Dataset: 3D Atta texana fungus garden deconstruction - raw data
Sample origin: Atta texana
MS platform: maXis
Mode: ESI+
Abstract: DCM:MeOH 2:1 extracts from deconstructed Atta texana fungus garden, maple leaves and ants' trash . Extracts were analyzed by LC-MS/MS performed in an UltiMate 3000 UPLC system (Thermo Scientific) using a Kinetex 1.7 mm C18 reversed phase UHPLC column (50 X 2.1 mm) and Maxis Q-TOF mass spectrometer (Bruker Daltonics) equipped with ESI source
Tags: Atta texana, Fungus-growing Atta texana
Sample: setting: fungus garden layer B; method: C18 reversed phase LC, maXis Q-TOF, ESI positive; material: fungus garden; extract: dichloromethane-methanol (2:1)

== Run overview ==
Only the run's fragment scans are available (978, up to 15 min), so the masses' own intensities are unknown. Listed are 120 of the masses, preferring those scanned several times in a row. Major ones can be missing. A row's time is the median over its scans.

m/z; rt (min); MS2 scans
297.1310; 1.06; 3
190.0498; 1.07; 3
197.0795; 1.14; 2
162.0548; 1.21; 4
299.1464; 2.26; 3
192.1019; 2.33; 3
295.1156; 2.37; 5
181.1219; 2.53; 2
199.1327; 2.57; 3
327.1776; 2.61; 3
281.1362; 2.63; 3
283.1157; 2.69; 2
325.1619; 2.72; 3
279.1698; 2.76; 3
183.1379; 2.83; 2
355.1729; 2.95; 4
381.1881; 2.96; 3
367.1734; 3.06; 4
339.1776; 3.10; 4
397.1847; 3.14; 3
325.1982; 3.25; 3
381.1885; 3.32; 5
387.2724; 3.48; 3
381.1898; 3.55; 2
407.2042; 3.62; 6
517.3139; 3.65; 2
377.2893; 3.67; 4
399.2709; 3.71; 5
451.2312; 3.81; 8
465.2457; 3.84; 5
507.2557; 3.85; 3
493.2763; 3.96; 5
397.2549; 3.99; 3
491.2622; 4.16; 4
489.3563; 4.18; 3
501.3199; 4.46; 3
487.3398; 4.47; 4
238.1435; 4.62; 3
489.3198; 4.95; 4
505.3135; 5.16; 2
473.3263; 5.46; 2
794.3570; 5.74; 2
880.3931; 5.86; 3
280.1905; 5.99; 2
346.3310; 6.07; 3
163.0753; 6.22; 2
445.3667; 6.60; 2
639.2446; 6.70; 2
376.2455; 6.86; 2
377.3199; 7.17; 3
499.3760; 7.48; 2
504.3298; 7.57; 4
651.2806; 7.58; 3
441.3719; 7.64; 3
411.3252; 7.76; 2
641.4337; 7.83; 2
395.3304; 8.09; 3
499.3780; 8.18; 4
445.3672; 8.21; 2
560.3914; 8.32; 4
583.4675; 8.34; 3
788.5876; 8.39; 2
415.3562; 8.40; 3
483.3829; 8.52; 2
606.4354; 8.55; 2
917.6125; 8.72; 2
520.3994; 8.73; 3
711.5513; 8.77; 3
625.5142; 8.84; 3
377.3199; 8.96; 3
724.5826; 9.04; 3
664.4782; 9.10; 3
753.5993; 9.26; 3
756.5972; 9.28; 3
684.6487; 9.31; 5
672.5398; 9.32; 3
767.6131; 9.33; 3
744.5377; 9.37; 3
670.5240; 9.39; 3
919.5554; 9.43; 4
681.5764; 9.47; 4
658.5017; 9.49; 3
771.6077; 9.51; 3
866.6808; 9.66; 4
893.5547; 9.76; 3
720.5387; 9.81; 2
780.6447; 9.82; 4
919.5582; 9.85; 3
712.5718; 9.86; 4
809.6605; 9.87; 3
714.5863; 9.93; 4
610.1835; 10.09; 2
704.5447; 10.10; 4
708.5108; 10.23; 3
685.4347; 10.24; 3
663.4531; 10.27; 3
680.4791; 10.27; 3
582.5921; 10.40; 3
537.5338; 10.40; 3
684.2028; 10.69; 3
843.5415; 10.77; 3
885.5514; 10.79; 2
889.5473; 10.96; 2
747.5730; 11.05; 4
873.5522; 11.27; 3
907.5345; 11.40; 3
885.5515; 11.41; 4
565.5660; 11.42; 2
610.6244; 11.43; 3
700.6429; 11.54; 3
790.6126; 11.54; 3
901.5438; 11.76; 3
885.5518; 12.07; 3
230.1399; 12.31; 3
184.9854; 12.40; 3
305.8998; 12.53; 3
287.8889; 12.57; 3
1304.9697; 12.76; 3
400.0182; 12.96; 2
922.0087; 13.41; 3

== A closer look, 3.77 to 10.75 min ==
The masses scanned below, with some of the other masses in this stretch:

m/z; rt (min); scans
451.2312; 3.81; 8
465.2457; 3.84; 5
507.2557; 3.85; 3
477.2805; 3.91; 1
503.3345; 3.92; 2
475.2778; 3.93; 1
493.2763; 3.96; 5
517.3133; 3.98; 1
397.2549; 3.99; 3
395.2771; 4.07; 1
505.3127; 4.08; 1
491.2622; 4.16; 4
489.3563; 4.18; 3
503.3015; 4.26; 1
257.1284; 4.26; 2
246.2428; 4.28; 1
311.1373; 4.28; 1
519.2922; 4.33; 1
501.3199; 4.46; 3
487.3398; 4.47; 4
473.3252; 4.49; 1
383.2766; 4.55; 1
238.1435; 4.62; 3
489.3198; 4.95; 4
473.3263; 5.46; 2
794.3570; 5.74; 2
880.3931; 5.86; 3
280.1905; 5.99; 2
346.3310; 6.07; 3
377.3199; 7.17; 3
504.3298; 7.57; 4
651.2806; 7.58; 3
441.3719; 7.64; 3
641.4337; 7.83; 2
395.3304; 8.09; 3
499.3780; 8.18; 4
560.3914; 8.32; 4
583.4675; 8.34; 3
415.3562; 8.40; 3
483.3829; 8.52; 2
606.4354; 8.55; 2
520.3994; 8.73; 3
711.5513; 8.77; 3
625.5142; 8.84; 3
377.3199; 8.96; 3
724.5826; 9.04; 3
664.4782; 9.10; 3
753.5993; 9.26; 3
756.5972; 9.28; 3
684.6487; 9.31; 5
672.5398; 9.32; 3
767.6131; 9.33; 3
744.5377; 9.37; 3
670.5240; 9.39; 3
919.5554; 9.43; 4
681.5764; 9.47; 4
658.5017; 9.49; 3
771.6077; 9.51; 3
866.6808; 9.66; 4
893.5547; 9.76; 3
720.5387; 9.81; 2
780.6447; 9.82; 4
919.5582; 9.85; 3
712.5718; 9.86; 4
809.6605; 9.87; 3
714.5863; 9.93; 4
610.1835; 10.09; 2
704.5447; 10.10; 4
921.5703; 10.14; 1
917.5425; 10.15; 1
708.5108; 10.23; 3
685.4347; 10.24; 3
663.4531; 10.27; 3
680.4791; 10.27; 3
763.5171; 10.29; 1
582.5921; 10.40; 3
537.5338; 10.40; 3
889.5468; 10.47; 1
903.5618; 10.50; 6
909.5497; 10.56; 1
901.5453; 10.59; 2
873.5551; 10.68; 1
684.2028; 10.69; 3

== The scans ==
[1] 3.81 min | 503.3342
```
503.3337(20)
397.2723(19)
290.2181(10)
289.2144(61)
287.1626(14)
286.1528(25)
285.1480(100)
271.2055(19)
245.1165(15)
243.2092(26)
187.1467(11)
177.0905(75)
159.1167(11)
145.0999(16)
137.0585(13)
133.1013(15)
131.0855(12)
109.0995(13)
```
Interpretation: The ion is C30H47O6+. This scan alone may not settle the call. Estimated probability 0.93.
Peak assignments: m/z 131.0855 C10H11+ | m/z 133.1013 C10H13+ | m/z 159.1167 C12H15+ | m/z 177.0905 C11H13O2+ | m/z 245.1165 C15H17O3+ | m/z 271.2055 C19H27O+ | m/z 285.1480 C18H21O3+ | m/z 287.1626 C18H23O3+ | m/z 289.2144 C19H29O2+ | m/z 397.2723 C26H37O3+ loss of C4H10O3 | m/z 503.3337 C30H47O6+ precursor

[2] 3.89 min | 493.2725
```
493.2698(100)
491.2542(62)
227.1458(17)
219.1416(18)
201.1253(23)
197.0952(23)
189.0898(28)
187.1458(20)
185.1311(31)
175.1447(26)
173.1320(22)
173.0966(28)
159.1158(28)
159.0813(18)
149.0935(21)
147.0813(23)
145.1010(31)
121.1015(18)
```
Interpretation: Fragments with one fitting formula: 173.1320 C13H17+, 145.1010 C11H13+, 121.1015 C9H13+. No formula scored well. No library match.

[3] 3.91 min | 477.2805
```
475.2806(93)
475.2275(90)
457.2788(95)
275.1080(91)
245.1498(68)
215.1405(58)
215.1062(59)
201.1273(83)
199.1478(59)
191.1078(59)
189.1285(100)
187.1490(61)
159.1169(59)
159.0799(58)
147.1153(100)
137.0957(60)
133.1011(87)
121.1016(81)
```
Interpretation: Best ion formula, uncertain: C25H42NaO7+. This scan alone may not settle the call. Estimated probability 0.73.
Peak assignments: m/z 121.1016 C9H13+ | m/z 133.1011 C10H13+ | m/z 137.0957 C9H13O+ | m/z 159.0799 C11H11O+ | m/z 159.1169 C12H15+ | m/z 199.1478 C15H19+ | m/z 201.1273 C14H17O+ | m/z 215.1062 C14H15O2+ | m/z 215.1405 C13H20NaO+ | m/z 245.1498 C14H22NaO2+

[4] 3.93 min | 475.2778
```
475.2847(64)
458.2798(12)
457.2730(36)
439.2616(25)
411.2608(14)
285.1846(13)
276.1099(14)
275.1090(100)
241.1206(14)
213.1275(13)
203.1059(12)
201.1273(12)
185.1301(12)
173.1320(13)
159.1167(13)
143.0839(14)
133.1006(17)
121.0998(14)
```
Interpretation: Mass differences fit CH2O2 + H2O to 411.2608. Fragments with one fitting formula: 173.1320 C13H17+, 159.1167 C12H15+, 133.1006 C10H13+. No formula scored well. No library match.

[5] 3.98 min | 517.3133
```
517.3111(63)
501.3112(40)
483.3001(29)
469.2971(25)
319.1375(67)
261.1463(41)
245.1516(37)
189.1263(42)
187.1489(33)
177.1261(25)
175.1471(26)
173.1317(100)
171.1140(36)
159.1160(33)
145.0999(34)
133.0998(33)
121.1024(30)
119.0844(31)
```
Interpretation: Best ion formula, uncertain: C28H46NaO7+. This scan alone may not settle the call. Estimated probability 0.87.
Peak assignments: m/z 159.1160 C12H15+ | m/z 173.1317 C13H17+ | m/z 175.1471 C13H19+ | m/z 187.1489 C14H19+ | m/z 189.1263 C13H17O+ | m/z 245.1516 C14H22NaO2+ | m/z 261.1463 C14H22NaO3+ | m/z 517.3111 C28H46NaO7+ precursor

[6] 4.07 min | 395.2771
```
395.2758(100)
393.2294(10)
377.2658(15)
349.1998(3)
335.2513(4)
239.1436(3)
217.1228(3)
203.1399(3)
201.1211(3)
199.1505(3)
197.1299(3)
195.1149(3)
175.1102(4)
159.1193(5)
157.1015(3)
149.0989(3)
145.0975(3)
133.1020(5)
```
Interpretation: The ion is C21H40NaO5+. Another ion of the same compound would help confirm this.

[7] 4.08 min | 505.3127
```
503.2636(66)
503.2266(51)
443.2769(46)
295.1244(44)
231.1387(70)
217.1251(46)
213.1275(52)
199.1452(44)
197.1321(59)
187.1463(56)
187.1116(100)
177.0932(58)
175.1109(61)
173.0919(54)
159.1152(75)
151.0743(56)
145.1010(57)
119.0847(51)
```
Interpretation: Best ion formula, uncertain: C27H46NaO7+. Estimated probability 0.59.
Peak assignments: m/z 119.0847 C9H11+ | m/z 145.1010 C11H13+ | m/z 151.0743 C9H11O2+ | m/z 175.1109 C12H15O+ | m/z 187.1116 C13H15O+ | m/z 197.1321 C15H17+ | m/z 213.1275 C15H17O+ | m/z 231.1387 C15H19O2+

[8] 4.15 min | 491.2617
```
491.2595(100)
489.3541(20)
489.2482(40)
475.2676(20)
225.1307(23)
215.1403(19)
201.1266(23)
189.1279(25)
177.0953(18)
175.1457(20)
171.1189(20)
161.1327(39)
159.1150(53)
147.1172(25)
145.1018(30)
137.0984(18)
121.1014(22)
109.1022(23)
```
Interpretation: Best ion formula, uncertain: C25H40NaO8+. This scan alone may not settle the call. Estimated probability 0.82.
Peak assignments: m/z 121.1014 C9H13+ | m/z 145.1018 C11H13+ | m/z 147.1172 C11H15+ | m/z 161.1327 C12H17+ | m/z 189.1279 C13H17O+ | m/z 201.1266 C14H17O+ | m/z 215.1403 C13H20NaO+ | m/z 491.2595 C25H40NaO8+ precursor

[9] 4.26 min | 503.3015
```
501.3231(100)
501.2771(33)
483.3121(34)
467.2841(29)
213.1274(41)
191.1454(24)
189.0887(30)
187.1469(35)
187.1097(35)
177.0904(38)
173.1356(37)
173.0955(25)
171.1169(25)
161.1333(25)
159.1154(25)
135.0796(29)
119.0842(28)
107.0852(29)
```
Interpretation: Best ion formula, uncertain: C29H43O7+. This scan alone may not settle the call.

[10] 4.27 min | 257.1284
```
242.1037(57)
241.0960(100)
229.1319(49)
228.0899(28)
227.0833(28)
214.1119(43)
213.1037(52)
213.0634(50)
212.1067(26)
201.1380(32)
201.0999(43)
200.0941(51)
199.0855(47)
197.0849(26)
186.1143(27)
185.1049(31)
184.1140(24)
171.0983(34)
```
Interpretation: The ion is C15H17N2O2+. This scan alone may not settle the call.

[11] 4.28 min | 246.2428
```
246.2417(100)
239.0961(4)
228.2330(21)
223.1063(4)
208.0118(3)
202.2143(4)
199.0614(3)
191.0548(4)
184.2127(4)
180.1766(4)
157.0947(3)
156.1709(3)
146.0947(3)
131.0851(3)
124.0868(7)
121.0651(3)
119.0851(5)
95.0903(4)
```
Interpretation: Best ion formula, uncertain: C14H32NO2+.

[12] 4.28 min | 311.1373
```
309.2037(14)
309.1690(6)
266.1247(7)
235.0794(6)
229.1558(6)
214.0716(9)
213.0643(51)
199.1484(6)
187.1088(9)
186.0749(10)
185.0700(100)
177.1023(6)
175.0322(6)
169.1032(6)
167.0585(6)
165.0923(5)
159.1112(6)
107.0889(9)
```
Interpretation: Best ion formula, uncertain: C18H19N2O3+. This scan alone may not settle the call. Estimated probability 0.76.
Peak assignments: m/z 177.1023 C10H13N2O+ loss of C8H6O2 | m/z 185.0700 C11H9N2O+ loss of C7H10O2 | m/z 199.1484 C15H19+ loss of C3N2O3

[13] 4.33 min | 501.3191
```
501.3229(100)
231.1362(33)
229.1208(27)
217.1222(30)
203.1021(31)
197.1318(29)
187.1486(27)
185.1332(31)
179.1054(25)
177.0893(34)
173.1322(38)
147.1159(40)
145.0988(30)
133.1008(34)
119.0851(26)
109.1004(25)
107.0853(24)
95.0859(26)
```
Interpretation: Best ion formula, uncertain: C30H45O6+. Estimated probability 0.82.
Peak assignments: m/z 95.0859 C7H11+ | m/z 107.0853 C8H11+ | m/z 109.1004 C8H13+ | m/z 119.0851 C9H11+ | m/z 133.1008 C10H13+ | m/z 147.1159 C11H15+ | m/z 173.1322 C13H17+ | m/z 185.1332 C14H17+ | m/z 187.1486 C14H19+ | m/z 197.1318 C15H17+ | m/z 217.1222 C14H17O2+ | m/z 501.3229 C30H45O6+ precursor

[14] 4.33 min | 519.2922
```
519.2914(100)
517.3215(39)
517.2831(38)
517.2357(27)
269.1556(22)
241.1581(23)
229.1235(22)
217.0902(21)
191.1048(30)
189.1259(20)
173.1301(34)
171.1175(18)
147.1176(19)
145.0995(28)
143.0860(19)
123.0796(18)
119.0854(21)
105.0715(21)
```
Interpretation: Best ion formula, uncertain: C27H44NaO8+.

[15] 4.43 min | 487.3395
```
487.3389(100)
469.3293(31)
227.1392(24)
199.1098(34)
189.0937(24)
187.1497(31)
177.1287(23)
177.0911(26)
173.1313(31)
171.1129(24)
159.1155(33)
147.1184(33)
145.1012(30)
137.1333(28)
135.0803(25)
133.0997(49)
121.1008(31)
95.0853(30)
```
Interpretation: Best ion formula, uncertain: C30H47O5+.

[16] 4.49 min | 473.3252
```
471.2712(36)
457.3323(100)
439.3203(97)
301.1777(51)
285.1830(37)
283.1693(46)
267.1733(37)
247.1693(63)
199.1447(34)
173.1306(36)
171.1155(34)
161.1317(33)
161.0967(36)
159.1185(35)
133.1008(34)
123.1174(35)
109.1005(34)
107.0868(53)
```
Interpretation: The ion is C29H45O5+. This scan alone may not settle the call. Estimated probability 0.91.
Peak assignments: m/z 109.1005 C8H13+ | m/z 123.1174 C9H15+ | m/z 133.1008 C10H13+ | m/z 161.0967 C11H13O+ | m/z 161.1317 C12H17+ | m/z 247.1693 C16H23O2+ | m/z 267.1733 C19H23O+ | m/z 283.1693 C19H23O2+ loss of C10H22O3

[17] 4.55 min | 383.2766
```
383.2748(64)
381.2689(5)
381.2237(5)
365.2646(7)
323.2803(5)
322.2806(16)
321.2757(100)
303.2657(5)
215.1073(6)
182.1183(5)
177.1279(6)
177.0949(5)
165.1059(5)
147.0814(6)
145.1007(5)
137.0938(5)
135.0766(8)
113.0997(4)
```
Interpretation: Best ion formula, uncertain: C20H40NaO5+. Another ion of the same compound would help confirm this. Estimated probability 0.80.
Peak assignments: m/z 137.0938 C7H14NaO+ | m/z 145.1007 C11H13+ | m/z 177.1279 C12H17O+ | m/z 303.2657 C19H36NaO+ loss of CH4O4 | m/z 321.2757 C19H38NaO2+ loss of CH2O3 | m/z 365.2646 C20H38NaO4+ loss of H2O | m/z 383.2748 C20H40NaO5+ precursor

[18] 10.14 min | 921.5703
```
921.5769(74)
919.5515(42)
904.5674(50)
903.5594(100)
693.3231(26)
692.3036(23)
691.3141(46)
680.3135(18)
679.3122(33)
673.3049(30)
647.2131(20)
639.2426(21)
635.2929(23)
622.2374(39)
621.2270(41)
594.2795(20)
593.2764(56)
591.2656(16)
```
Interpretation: Mass differences fit H2O to 903.5594. No formula scored well. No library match.

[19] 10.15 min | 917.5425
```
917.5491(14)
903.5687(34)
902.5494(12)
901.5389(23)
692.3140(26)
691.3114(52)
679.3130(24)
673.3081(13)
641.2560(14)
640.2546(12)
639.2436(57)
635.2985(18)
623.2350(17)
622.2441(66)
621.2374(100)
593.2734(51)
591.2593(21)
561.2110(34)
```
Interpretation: C55H73N4O8+; most likely C55H72N4O8 as [M+H]+. No structure assigned. This scan alone may not settle the call. Estimated probability 0.73.
Peak assignments: m/z 561.2110 C33H29N4O5+ | m/z 591.2593 C35H35N4O5+ | m/z 593.2734 C35H37N4O5+ | m/z 621.2374 C37H35NO8+• | m/z 622.2441 C37H36NO8+ | m/z 623.2350 C36H35N2O8+ | m/z 635.2985 C40H43O7+ | m/z 639.2436 C35H35N4O8+ | m/z 640.2546 C35H36N4O8+• | m/z 679.3130 C39H43N4O7+ | m/z 691.3114 C40H43N4O7+ | m/z 917.5491 C55H73N4O8+ precursor

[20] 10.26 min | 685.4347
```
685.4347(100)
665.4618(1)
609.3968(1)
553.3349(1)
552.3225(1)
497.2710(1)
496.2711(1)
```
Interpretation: Best ion formula, uncertain: C42H63NaO4P+. Another ion of the same compound would help confirm this.

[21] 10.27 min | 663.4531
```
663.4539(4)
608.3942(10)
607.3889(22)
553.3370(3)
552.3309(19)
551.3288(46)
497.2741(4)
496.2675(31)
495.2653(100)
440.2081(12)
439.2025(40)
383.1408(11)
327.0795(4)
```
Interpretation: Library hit: Tris(2,4-di-tert-butylphenyl)phosphate; C42H63O4P; [M+H]+; CC(C)(C)c1ccc(OP(=O)(Oc2ccc(C(C)(C)C)cc2C(C)(C)C)Oc2ccc(C(C)(C)C)cc2C(C)(C)C)c(C(C)(C)C)c1.
Peak assignments: m/z 383.1408 C22H24O4P+ | m/z 439.2025 C26H32O4P+ | m/z 495.2653 C30H40O4P+ loss of C12H24 | m/z 551.3288 C34H48O4P+ loss of C8H16 | m/z 607.3889 C38H56O4P+ loss of C4H8 | m/z 663.4539 C42H64O4P+ precursor

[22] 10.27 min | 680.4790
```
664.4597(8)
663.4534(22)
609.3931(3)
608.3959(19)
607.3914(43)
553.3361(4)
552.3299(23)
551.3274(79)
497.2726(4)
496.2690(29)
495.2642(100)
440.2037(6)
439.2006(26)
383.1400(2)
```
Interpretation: Comes out with scan 21, and together they fit one molecule, C42H63O4P, as [M+H]+ there and [M+NH4]+ here. Likely Tris(2,4-di-tert-butylphenyl)phosphate, CC(C)(C)c1ccc(OP(=O)(Oc2ccc(C(C)(C)C)cc2C(C)(C)C)Oc2ccc(C(C)(C)C)cc2C(C)(C)C)c(C(C)(C)C)c1 (C42H63O4P, [M+NH4]+). Estimated probability 0.80. Class: Organic phosphoric acids and derivatives.
Chance of each structure for C42H63O4P [M+NH4]+: Tris(2,4-di-tert-butylphenyl)phosphate, CC(C)(C)c1ccc(OP(=O)(Oc2ccc(C(C)(C)C)cc2C(C)(C)C)Oc2ccc(C(C)(C)C)cc2C(C)(C)C)c(C(C)(C)C)c1: 0.80 | none of these: 0.20
Peak assignments: m/z 439.2006 C26H32O4P+ | m/z 495.2642 C30H40O4P+ loss of C12H27N | m/z 551.3274 C34H48O4P+ loss of C8H19N | m/z 607.3914 C38H56O4P+ loss of C4H11N | m/z 663.4534 C42H64O4P+ loss of NH3

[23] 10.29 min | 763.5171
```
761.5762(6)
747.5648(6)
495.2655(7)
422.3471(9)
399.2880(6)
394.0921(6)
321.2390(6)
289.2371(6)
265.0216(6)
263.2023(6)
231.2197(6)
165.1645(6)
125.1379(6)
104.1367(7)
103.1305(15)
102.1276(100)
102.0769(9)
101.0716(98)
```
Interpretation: Fragments with one fitting formula: 165.1645 C12H21+, 102.1276 C6H16N+, 101.0716 C4H9N2O+. No formula scored well. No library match.

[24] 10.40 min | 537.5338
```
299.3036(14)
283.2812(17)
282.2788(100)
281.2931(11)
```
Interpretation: Tentatively N-[2-(hexadecanoylamino)ethyl]hexadecanamide, CCCCCCCCCCCCCCCC(=O)NCCNC(=O)CCCCCCCCCCCCCCC or a related isomer (C34H68N2O2, [M+H]+). This scan alone may not settle the call. Estimated probability 0.68.
Peak assignments: m/z 282.2788 C18H36NO+

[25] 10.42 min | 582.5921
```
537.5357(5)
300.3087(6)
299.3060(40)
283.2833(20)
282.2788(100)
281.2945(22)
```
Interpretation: Likely N-[2-(hexadecanoylamino)ethyl]octadecanamide, CCCCCCCCCCCCCCCCCC(=O)NCCNC(=O)CCCCCCCCCCCCCCC or a close isomer (C36H72N2O2, [M+NH4]+). Estimated probability 0.71.
Peak assignments: m/z 281.2945 C18H37N2+ | m/z 282.2788 C18H36NO+ | m/z 299.3060 C18H39N2O+ | m/z 537.5357 C34H69N2O2+ loss of C2H7N

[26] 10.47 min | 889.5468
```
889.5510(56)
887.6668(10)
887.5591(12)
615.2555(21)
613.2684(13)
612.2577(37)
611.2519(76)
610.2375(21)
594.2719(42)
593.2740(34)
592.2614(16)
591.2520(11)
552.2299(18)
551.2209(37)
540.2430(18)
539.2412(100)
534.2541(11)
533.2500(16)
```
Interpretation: Best ion formula, uncertain: C54H73N4O7+. This spectrum alone may not be enough to confirm it. Estimated probability 0.56.
Peak assignments: m/z 533.2500 C30H35N3O6+• | m/z 539.2412 C34H35O6+ | m/z 593.2740 C35H37N4O5+ | m/z 594.2719 C36H38N2O6+• | m/z 611.2519 C34H35N4O7+ | m/z 613.2684 C34H37N4O7+ | m/z 889.5510 C54H73N4O7+ precursor

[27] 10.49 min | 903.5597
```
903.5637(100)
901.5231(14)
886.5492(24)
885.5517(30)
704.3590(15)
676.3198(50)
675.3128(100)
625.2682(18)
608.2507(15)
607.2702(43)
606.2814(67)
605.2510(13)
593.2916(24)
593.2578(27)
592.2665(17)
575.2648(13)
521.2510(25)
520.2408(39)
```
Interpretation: C55H75N4O7+; most likely C55H74N4O7 as [M+H]+. No structure assigned. This scan alone may not settle the call. Estimated probability 0.77.
Peak assignments: m/z 521.2510 C31H37O7+ | m/z 575.2648 C35H35N4O4+ | m/z 592.2665 C37H38NO6+ | m/z 593.2916 C38H41O6+ | m/z 605.2510 C38H37O7+ | m/z 606.2814 C38H40NO6+ | m/z 607.2702 C38H39O7+ | m/z 608.2507 C36H36N2O7+• | m/z 625.2682 C35H37N4O7+ | m/z 704.3590 C44H50NO7+ loss of C11H25N3 | m/z 885.5517 C55H73N4O6+ loss of H2O | m/z 903.5637 C55H75N4O7+ precursor

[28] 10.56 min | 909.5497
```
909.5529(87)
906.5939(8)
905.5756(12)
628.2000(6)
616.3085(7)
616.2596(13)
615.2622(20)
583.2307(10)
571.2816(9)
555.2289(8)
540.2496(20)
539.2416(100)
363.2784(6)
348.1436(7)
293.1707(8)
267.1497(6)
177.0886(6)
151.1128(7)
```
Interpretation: Best ion formula, uncertain: C55H74N4NaO6+. Estimated probability 0.58.
Peak assignments: m/z 177.0886 C9H14NaO2+ | m/z 267.1497 C17H19N2O+ | m/z 348.1436 C18H22NO6+ | m/z 555.2289 C36H31N2O4+ | m/z 583.2307 C34H32N4NaO4+ | m/z 615.2622 C37H35N4O5+ | m/z 616.3085 C40H42NO5+ | m/z 909.5529 C55H74N4NaO6+ precursor

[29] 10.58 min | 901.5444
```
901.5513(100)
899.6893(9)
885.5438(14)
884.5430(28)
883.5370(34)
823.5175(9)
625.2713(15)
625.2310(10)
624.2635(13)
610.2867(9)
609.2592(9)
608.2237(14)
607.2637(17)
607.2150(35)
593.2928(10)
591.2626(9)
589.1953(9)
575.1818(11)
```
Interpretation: Best ion formula, uncertain: C55H73N4O7+. This scan alone may not settle the call. Estimated probability 0.69.
Peak assignments: m/z 575.1818 C34H27N2O7+ | m/z 589.1953 C35H29N2O7+ | m/z 591.2626 C35H35N4O5+ | m/z 593.2928 C41H39NO3+• | m/z 607.2150 C34H31N4O7+ | m/z 608.2237 C34H32N4O7+• | m/z 609.2592 C36H37N2O7+ | m/z 823.5175 C53H67N4O4+ loss of C2H6O3 | m/z 883.5370 C55H71N4O6+ loss of H2O | m/z 884.5430 C55H72N4O6+• | m/z 901.5513 C55H73N4O7+ precursor

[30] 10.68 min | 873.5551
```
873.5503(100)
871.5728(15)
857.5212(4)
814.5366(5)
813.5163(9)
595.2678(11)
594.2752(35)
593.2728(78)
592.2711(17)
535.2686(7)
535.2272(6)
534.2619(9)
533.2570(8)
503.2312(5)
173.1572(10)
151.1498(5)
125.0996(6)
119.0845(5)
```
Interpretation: Reads as siloxane background ion. This scan alone may not settle the call. Estimated probability 0.85.

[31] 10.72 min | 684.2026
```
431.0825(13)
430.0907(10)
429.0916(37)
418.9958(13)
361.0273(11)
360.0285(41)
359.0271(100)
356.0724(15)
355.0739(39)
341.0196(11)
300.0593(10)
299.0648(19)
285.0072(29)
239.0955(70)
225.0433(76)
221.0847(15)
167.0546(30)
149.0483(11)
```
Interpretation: Reads as siloxane background ion. Estimated probability 0.95.

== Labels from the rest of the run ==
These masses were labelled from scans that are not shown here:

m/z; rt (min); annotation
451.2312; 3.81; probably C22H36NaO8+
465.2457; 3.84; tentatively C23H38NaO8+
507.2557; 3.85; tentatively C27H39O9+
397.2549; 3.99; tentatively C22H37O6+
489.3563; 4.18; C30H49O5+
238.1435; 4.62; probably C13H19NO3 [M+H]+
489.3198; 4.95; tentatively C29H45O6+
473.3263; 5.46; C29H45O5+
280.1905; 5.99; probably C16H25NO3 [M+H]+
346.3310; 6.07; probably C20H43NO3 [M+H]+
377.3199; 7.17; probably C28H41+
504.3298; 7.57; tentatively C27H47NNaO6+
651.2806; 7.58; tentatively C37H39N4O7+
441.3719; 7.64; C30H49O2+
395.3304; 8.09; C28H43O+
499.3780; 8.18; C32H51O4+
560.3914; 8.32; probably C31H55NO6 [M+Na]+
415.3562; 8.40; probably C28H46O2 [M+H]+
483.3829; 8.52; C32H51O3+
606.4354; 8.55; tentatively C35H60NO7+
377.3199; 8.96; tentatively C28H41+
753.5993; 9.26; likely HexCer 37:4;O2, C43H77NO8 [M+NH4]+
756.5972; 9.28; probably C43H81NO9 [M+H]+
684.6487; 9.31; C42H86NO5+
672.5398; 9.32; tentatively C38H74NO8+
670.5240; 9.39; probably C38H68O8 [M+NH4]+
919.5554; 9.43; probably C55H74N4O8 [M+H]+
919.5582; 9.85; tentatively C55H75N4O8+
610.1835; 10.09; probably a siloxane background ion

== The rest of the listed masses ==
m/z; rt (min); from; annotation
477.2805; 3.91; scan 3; tentatively C25H42NaO7+
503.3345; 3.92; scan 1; probably C30H47O6+
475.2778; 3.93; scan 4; not assigned
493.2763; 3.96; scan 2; not assigned
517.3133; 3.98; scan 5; tentatively C28H46NaO7+
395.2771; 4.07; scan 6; probably C21H40NaO5+
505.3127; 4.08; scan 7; tentatively C27H46NaO7+
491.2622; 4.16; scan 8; tentatively C25H40NaO8+
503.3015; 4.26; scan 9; tentatively C29H43O7+
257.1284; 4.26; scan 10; probably C15H17N2O2+
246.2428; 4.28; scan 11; tentatively C14H32NO2+
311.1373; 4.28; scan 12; tentatively C18H19N2O3+
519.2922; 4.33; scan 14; tentatively C27H44NaO8+
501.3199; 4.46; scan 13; tentatively C30H45O6+
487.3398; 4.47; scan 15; tentatively C30H47O5+
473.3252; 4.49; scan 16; probably C29H45O5+
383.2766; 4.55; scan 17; tentatively C20H40NaO5+
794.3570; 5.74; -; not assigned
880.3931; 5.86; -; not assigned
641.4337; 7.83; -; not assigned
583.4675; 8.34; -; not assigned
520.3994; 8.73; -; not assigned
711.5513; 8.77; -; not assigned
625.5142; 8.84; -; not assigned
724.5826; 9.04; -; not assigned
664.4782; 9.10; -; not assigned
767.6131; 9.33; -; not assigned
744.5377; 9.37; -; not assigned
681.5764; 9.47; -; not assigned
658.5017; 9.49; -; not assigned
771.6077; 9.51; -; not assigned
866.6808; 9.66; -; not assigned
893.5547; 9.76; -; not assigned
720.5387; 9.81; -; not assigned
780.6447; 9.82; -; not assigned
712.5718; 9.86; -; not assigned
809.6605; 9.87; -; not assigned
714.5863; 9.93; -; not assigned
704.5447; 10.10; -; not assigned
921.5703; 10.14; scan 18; not assigned
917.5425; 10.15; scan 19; probably C55H72N4O8 [M+H]+
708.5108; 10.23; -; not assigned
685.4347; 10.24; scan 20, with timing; probably [M+Na]+ of the molecule that gives 663.4531 (putatively Tris(2,4-di-tert-butylphenyl)phosphate), usually a lab contaminant
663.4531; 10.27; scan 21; putatively Tris(2,4-di-tert-butylphenyl)phosphate, C42H63O4P [M+H]+, usually a lab contaminant
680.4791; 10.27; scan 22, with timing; probably [M+NH4]+ of the molecule that gives 663.4531 (putatively Tris(2,4-di-tert-butylphenyl)phosphate), usually a lab contaminant
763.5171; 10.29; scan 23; not assigned
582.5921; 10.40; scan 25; likely N-[2-(hexadecanoylamino)ethyl]octadecanamide or an isomer, C36H72N2O2 [M+NH4]+, usually a lab contaminant
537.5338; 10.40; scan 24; tentatively N-[2-(hexadecanoylamino)ethyl]hexadecanamide or an isomer, C34H68N2O2 [M+H]+, usually a lab contaminant
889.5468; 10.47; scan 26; tentatively C54H73N4O7+
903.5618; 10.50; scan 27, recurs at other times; probably C55H74N4O7 [M+H]+ (perhaps background, or a peak's tail)
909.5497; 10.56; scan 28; tentatively C55H74N4NaO6+
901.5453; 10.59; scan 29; tentatively C55H73N4O7+
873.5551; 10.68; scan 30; probably a siloxane background ion
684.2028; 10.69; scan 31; probably a siloxane background ion

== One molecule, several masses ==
- At 10.27 min, 3 masses probably come from one molecule, putatively Tris(2,4-di-tert-butylphenyl)phosphate (C42H63O4P), usually a lab contaminant: 663.4531 [M+H]+, 685.4347 [M+Na]+ and 680.4791 [M+NH4]+.